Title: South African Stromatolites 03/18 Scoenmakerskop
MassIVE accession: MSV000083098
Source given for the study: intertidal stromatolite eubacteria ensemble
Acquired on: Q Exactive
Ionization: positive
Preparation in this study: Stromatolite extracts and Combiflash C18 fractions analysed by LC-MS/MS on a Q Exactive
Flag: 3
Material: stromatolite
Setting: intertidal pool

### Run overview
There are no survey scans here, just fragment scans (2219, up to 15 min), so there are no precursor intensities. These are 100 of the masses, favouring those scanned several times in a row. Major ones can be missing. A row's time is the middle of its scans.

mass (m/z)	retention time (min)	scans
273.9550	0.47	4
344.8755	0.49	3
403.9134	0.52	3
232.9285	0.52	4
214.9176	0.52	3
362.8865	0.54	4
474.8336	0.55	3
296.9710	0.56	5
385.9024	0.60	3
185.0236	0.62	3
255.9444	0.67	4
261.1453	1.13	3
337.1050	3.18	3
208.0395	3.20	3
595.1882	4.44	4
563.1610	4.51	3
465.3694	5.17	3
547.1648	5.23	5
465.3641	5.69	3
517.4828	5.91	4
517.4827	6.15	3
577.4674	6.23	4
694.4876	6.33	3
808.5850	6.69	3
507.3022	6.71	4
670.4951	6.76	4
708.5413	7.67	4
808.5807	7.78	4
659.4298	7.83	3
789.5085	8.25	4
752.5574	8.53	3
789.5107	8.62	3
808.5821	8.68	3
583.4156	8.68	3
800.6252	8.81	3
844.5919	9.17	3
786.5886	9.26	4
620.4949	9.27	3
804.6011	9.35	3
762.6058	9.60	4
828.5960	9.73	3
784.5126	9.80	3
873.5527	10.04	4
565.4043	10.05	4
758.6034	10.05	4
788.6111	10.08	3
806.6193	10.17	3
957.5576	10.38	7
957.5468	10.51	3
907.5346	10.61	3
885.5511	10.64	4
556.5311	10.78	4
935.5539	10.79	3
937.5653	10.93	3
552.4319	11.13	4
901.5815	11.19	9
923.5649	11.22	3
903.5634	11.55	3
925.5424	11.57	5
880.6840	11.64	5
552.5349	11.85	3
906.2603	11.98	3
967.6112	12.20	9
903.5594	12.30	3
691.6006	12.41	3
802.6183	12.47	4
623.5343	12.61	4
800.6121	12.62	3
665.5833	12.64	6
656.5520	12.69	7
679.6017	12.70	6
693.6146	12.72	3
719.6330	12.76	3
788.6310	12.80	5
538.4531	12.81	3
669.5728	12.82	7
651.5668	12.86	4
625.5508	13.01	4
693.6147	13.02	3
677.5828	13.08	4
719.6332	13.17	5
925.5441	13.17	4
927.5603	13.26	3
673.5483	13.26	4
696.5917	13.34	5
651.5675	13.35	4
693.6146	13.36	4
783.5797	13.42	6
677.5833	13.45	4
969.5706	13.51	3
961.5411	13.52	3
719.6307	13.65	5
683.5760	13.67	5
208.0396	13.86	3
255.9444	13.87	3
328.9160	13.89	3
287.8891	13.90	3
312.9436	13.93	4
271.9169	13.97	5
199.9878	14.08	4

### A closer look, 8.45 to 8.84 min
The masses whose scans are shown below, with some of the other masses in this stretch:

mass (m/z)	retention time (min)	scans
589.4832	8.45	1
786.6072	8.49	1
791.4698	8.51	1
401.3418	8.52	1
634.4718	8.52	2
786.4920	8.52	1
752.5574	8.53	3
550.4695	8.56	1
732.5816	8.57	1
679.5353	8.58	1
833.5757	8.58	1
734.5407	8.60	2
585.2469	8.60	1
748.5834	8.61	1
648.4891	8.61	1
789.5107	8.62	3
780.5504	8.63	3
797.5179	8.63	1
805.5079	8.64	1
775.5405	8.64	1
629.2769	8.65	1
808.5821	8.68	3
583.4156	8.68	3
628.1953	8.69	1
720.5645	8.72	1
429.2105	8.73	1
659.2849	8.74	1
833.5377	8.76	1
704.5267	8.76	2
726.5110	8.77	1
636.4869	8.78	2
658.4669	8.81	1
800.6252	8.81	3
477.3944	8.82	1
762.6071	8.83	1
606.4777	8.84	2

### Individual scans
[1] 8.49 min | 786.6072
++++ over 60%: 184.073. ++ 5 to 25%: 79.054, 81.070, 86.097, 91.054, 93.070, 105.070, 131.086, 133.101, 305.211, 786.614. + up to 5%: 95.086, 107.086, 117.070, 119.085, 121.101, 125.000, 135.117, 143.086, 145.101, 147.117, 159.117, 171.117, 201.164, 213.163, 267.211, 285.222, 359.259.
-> By mass alone: 133.101 C10H13+, 131.086 C10H11+, 105.070 C8H9+, 93.070 C7H9+, 91.054 C7H7+, 86.097 C5H12N+, 81.070 C6H9+, 79.054 C6H7+. No confident formula. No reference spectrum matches.

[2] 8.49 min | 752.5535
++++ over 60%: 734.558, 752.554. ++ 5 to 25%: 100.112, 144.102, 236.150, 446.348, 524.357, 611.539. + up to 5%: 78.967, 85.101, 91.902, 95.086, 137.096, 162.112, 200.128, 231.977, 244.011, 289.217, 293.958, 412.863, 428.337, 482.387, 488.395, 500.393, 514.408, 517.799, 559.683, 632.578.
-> By mass alone: 144.102 C7H14NO2+, 100.112 C6H14N+. No confident formula. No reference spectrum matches.

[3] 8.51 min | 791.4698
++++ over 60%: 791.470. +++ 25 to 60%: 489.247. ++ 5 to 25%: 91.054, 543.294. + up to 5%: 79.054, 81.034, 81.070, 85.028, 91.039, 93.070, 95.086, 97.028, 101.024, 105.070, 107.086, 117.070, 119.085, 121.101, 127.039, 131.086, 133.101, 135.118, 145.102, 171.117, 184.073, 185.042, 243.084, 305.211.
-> By mass alone: 171.117 C13H15+, 133.101 C10H13+, 121.101 C9H13+, 119.085 C9H11+, 105.070 C8H9+, 95.086 C7H11+, 93.070 C7H9+, 91.054 C7H7+, 91.039 C3H7O3+, 85.028 C4H5O2+, 81.070 C6H9+, 79.054 C6H7+. Possible markers: 91.054 (benzyl or tropylium). No confident formula. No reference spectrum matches.

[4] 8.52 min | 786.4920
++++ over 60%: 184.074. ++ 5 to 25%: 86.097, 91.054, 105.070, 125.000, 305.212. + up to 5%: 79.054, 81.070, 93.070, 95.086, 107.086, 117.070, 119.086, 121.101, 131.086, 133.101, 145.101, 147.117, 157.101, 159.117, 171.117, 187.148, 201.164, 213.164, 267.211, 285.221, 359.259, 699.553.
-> By mass alone: 105.070 C8H9+, 91.054 C7H7+, 86.097 C5H12N+. No confident formula. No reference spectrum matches.

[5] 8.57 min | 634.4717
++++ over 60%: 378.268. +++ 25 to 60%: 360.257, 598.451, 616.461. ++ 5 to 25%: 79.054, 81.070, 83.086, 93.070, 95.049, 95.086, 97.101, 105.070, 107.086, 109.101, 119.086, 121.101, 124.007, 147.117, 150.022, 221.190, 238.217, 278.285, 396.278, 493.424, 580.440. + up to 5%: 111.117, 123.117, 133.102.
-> Level 4: C34H67NO7S | [M+H]+.
Assigned peaks:
79.054 = C6H7+
81.070 = C6H9+
83.086 = C6H11+
93.070 = C7H9+
95.049 = C6H7O+
95.086 = C7H11+
97.101 = C7H13+
105.070 = C8H9+
107.086 = C8H11+
109.101 = C8H13+
111.117 = C8H15+
119.086 = C9H11+
121.101 = C9H13+
123.117 = C9H15+
124.007 = C2H6NO3S+
133.102 = C10H13+
147.117 = C11H15+
150.022 = C4H8NO3S+
221.190 = C15H25O+
238.217 = C15H28NO+
278.285 = C19H36N+
360.257 = C19H38NO3S+
378.268 = C19H40NO4S+
396.278 = C19H42NO5S+
493.424 = C31H57O4+
580.440 = C34H62NO4S+
598.451 = C34H64NO5S+
616.461 = C34H66NO6S+

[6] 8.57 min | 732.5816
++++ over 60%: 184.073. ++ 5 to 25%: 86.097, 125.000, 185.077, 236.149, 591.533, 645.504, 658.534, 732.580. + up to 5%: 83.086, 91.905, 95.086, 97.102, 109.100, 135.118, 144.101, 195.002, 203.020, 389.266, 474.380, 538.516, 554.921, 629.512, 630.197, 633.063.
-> Level 3: DGTS 34:4 | C44H77NO7 | [M+H]+.
Assigned peaks:
236.149 = C10H22NO5+
474.380 = C26H52NO6+
591.533 = C38H71O4+
732.580 = precursor

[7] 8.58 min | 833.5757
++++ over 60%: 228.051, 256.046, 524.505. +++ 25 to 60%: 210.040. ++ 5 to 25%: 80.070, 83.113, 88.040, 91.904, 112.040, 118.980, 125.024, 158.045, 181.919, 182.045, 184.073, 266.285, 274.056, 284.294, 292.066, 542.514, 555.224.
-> By mass alone: 125.024 C6H5O3+, 112.040 C5H6NO2+, 88.040 C3H6NO2+. No confident formula. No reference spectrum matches.

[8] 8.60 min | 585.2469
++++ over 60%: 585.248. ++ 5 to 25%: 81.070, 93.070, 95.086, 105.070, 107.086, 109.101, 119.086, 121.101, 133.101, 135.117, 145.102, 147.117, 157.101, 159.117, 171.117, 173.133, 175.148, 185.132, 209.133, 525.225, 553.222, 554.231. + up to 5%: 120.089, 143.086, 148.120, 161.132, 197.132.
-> Precursor loses CH4O to 553.222, C2H4O2 to 525.225. By mass alone: 173.133 C13H17+, 171.117 C13H15+, 161.132 C12H17+, 159.117 C12H15+, 157.101 C12H13+, 147.117 C11H15+, 145.102 C11H13+, 143.086 C11H11+, 135.117 C10H15+, 133.101 C10H13+, 121.101 C9H13+, 119.086 C9H11+, 109.101 C8H13+, 107.086 C8H11+, 105.070 C8H9+, 95.086 C7H11+, 93.070 C7H9+, 81.070 C6H9+. Candidate ion formulas, none certain: C35H37O8+, score 0.15. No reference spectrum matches.

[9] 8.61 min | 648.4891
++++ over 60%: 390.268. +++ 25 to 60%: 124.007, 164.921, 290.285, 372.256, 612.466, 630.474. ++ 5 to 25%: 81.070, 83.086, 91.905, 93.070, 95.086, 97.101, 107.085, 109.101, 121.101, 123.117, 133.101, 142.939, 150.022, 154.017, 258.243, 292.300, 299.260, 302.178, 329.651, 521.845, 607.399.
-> Ion C35H70NO7S+, likely [M+H]+ of C35H69NO7S; structure open.
Assigned peaks:
81.070 = C6H9+
83.086 = C6H11+
93.070 = C7H9+
95.086 = C7H11+
97.101 = C7H13+
107.085 = C8H11+
109.101 = C8H13+
121.101 = C9H13+
123.117 = C9H15+
124.007 = C2H6NO3S+
133.101 = C10H13+
150.022 = C4H8NO3S+
154.017 = C3H8NO4S+
258.243 = C15H32NO2+
290.285 = C20H36N+
292.300 = C20H38N+
299.260 = C18H35O3+
302.178 = C15H28NO3S+
372.256 = C20H38NO3S+
390.268 = C20H40NO4S+
612.466 = C35H66NO5S+
630.474 = C35H68NO6S+

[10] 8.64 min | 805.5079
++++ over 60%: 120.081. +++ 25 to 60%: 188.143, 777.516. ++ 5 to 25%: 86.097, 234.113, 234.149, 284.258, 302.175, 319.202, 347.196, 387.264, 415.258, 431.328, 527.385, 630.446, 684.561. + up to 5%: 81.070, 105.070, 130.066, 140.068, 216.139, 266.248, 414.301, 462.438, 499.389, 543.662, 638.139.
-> Ion formula probably C46H69N4O8+.
Assigned peaks:
86.097 = C5H12N+
105.070 = C8H9+
120.081 = C8H10N+
188.143 = C13H18N+
216.139 = C14H18NO+
234.113 = C13H16NO3+
234.149 = C14H20NO2+
284.258 = C17H34NO2+
302.175 = C18H24NO3+
319.202 = C18H27N2O3+
347.196 = C19H27N2O4+
387.264 = C23H35N2O3+
415.258 = C24H35N2O4+
431.328 = C26H43N2O3+
527.385 = C32H51N2O4+
630.446 = C36H60N3O6+
777.516 = C45H69N4O7+

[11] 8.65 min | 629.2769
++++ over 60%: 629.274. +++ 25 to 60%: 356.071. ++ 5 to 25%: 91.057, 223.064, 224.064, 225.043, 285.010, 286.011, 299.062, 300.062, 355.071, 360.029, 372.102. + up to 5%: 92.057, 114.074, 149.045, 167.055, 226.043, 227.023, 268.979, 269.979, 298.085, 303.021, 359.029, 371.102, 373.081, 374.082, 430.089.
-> Reads as siloxane background ion.

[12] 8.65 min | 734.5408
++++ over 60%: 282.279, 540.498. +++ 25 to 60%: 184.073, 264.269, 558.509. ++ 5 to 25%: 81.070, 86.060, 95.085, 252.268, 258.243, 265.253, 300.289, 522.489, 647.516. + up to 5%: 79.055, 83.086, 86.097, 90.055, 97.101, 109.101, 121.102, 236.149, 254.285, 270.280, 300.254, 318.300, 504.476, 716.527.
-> Ion C39H76NO11+, likely [M+H]+ of C39H75NO11; structure open.
Assigned peaks:
81.070 = C6H9+
83.086 = C6H11+
86.060 = C4H8NO+
95.085 = C7H11+
252.268 = C17H34N+
258.243 = C15H32NO2+
264.269 = C18H34N+
265.253 = C18H33O+
270.280 = C17H36NO+
282.279 = C18H36NO+
300.254 = C17H34NO3+
300.289 = C18H38NO2+
522.489 = C33H64NO3+
540.498 = C33H66NO4+
558.509 = C33H68NO5+
Candidates for C39H75NO11 [M+H]+, with the chance of each:
0.19 CCCCCCCCCCCCCCC(O)C(O)C(COC1OC(C(=O)O)C(O)C(O)C1O)NC(=O)C(O)CCCCCCCCCCCCC (in silico)
0.81 none of these

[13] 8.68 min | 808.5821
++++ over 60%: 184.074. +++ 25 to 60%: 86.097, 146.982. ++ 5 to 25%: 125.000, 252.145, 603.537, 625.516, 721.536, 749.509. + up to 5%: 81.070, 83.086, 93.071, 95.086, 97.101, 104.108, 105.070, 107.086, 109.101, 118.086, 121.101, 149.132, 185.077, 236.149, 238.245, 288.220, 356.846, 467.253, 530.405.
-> Ion formula probably C44H84NNaO8P+. Class: Glycerophospholipids. This scan alone may not settle the call.
Assigned peaks:
81.070 = C6H9+
86.097 = C5H12N+
95.086 = C7H11+
146.982 = C2H5NaO4P+
603.537 = C39H71O4+
749.509 = C41H75NaO8P+

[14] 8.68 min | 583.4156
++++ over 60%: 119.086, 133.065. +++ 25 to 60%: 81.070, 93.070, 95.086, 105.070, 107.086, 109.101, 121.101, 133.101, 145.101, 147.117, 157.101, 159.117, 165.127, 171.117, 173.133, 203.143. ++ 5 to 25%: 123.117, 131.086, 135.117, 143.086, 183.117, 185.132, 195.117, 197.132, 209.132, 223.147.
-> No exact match. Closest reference: Astaxanthin, CC(C=CC=C(C)C=CC1C(C)C(=O)C(=O)CC1(C)C)=CC=CC=C(C)C=CC=C(C)C=CC1C(C)C(=O)C(=O)CC1(C)C ([M+H]+ 597.3938), shifted by -13.9793 (+H2 -O). That gives C40H54O3 ([M+H]+). Treat the relationship as a lead only.
Assigned peaks:
81.070 = C6H9+
93.070 = C7H9+
95.086 = C7H11+
105.070 = C8H9+
107.086 = C8H11+
109.101 = C8H13+
119.086 = C9H11+
121.101 = C9H13+
123.117 = C9H15+
131.086 = C10H11+
133.065 = C9H9O+
133.101 = C10H13+
135.117 = C10H15+
143.086 = C11H11+
145.101 = C11H13+
147.117 = C11H15+
157.101 = C12H13+
159.117 = C12H15+
171.117 = C13H15+
173.133 = C13H17+
183.117 = C14H15+
185.132 = C14H17+
195.117 = C15H15+
197.132 = C15H17+
209.132 = C16H17+
223.147 = C17H19+

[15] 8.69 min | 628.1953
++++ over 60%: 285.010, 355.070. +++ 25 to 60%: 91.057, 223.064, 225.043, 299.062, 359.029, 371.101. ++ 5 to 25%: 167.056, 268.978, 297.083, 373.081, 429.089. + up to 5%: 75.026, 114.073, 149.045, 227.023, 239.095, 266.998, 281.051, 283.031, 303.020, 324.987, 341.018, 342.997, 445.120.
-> Reads as siloxane background ion.

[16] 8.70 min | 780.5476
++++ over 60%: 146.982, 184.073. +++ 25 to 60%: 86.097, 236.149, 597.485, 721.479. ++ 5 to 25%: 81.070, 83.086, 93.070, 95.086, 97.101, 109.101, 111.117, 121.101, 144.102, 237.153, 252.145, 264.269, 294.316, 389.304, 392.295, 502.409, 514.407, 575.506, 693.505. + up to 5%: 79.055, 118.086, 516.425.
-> Ion formula C42H80NNaO8P+; adduct and structure open.
Assigned peaks:
79.055 = C6H7+
81.070 = C6H9+
83.086 = C6H11+
86.097 = C5H12N+
93.070 = C7H9+
95.086 = C7H11+
97.101 = C7H13+
109.101 = C8H13+
111.117 = C8H15+
118.086 = C5H12NO2+
121.101 = C9H13+
144.102 = C7H14NO2+
146.982 = C2H5NaO4P+
236.149 = C10H22NO5+
264.269 = C18H34N+
294.316 = C20H40N+
575.506 = C37H67O4+
721.479 = C39H71NaO8P+

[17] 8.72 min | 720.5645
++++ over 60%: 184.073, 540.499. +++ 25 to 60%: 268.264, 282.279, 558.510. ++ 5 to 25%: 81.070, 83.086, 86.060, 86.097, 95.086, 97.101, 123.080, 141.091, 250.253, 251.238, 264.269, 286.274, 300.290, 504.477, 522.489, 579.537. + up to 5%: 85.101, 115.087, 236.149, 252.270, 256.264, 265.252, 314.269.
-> Precursor loses C6H10O5 to 558.510, C6H12O6 to 540.499. By mass alone: 97.101 C7H13+, 95.086 C7H11+, 86.097 C5H12N+, 86.060 C4H8NO+, 83.086 C6H11+, 81.070 C6H9+. No confident formula. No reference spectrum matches.

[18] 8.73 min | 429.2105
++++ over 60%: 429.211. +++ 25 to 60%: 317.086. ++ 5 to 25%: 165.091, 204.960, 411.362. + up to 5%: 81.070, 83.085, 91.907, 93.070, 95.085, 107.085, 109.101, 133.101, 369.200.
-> Ion formula probably C20H38NaO4S2+.
Assigned peaks:
81.070 = C6H9+
83.085 = C6H11+
93.070 = C7H9+
95.085 = C7H11+
107.085 = C8H11+
109.101 = C8H13+
133.101 = C10H13+
165.091 = C10H13O2+
204.960 = C4H6NaO4S2+
317.086 = C12H22NaO4S2+
429.211 = precursor

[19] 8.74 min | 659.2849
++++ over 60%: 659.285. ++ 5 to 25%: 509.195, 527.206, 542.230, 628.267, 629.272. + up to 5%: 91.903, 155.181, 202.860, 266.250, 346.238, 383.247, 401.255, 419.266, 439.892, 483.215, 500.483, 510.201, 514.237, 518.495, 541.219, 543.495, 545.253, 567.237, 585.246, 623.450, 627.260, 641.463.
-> Ion formula probably C37H40N4NaO6+. Class: Tetrapyrroles and derivatives.
Assigned peaks:
346.238 = C21H32NO3+
527.206 = C31H28N4NaO3+
585.246 = C34H34N4NaO4+
627.260 = C36H36N4NaO5+
628.267 = C36H37N4NaO5+•
659.285 = precursor
Candidates for C37H40N4O6 [M+Na]+, with the chance of each:
0.19 C=CC1=C(C)C2=CC3=NC(=C(CC(=O)OC)C4=NC(=CC5=NC(=CC1=N2)C(C)=C5CC)C(C)=C4C(=O)OC)C(CCC(=O)OC)C3C
0.19 C=Cc1c2[nH]c(c1C)C=C1NC(=C3c4[nH]c(c(C)c4C(=O)C3C(=O)OC)C=c3[nH]c(c(C=O)c3CC)=C2)C(CCC(=O)OCC)C1C
0.62 none of these

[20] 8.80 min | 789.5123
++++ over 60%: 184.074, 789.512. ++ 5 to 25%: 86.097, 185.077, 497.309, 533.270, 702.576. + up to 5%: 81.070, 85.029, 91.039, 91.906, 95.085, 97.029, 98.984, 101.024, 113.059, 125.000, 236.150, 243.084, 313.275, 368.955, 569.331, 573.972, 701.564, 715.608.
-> By mass alone: 97.029 C5H5O2+, 86.097 C5H12N+, 85.029 C4H5O2+. No confident formula. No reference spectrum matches.

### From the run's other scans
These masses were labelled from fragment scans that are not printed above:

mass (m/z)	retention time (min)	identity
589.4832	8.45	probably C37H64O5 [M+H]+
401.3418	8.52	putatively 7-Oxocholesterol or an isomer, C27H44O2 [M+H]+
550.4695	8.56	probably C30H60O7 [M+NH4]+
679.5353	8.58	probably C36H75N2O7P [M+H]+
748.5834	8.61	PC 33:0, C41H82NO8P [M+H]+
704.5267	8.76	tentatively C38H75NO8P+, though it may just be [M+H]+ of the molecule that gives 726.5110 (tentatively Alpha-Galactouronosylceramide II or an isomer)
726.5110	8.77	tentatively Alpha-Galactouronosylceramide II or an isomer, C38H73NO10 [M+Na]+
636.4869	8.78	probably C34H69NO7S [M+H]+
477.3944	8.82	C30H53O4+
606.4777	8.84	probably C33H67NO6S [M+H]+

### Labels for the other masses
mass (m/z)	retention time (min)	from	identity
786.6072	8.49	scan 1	unlabelled
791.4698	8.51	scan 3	unlabelled
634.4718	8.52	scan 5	probably C34H67NO7S [M+H]+
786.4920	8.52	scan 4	unlabelled
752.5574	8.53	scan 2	unlabelled
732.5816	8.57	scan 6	DGTS 34:4, C44H77NO7 [M+H]+
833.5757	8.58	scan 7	unlabelled
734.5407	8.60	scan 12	probably C39H75NO11 [M+H]+
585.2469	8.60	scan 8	unlabelled
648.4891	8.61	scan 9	probably C35H69NO7S [M+H]+
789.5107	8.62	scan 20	unlabelled
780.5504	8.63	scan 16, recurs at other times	C42H80NNaO8P+ (perhaps background, or a peak's tail)
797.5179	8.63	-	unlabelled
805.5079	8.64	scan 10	tentatively C46H69N4O8+
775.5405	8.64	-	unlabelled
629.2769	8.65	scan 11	probably a siloxane background ion
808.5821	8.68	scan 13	tentatively C44H84NNaO8P+
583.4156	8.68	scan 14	probably C40H54O3 [M+H]+
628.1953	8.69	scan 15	probably a siloxane background ion
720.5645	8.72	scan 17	unlabelled
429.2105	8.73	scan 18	tentatively C20H38NaO4S2+
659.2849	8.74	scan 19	tentatively C37H40N4NaO6+
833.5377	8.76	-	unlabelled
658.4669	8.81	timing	probably [M+Na]+ of the molecule that gives 636.4869 (C34H69NO7S)
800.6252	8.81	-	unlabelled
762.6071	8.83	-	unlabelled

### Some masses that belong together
- At 8.78 min, 2 masses probably come from one molecule, C34H69NO7S: 636.4869 [M+H]+ and 658.4669 [M+Na]+.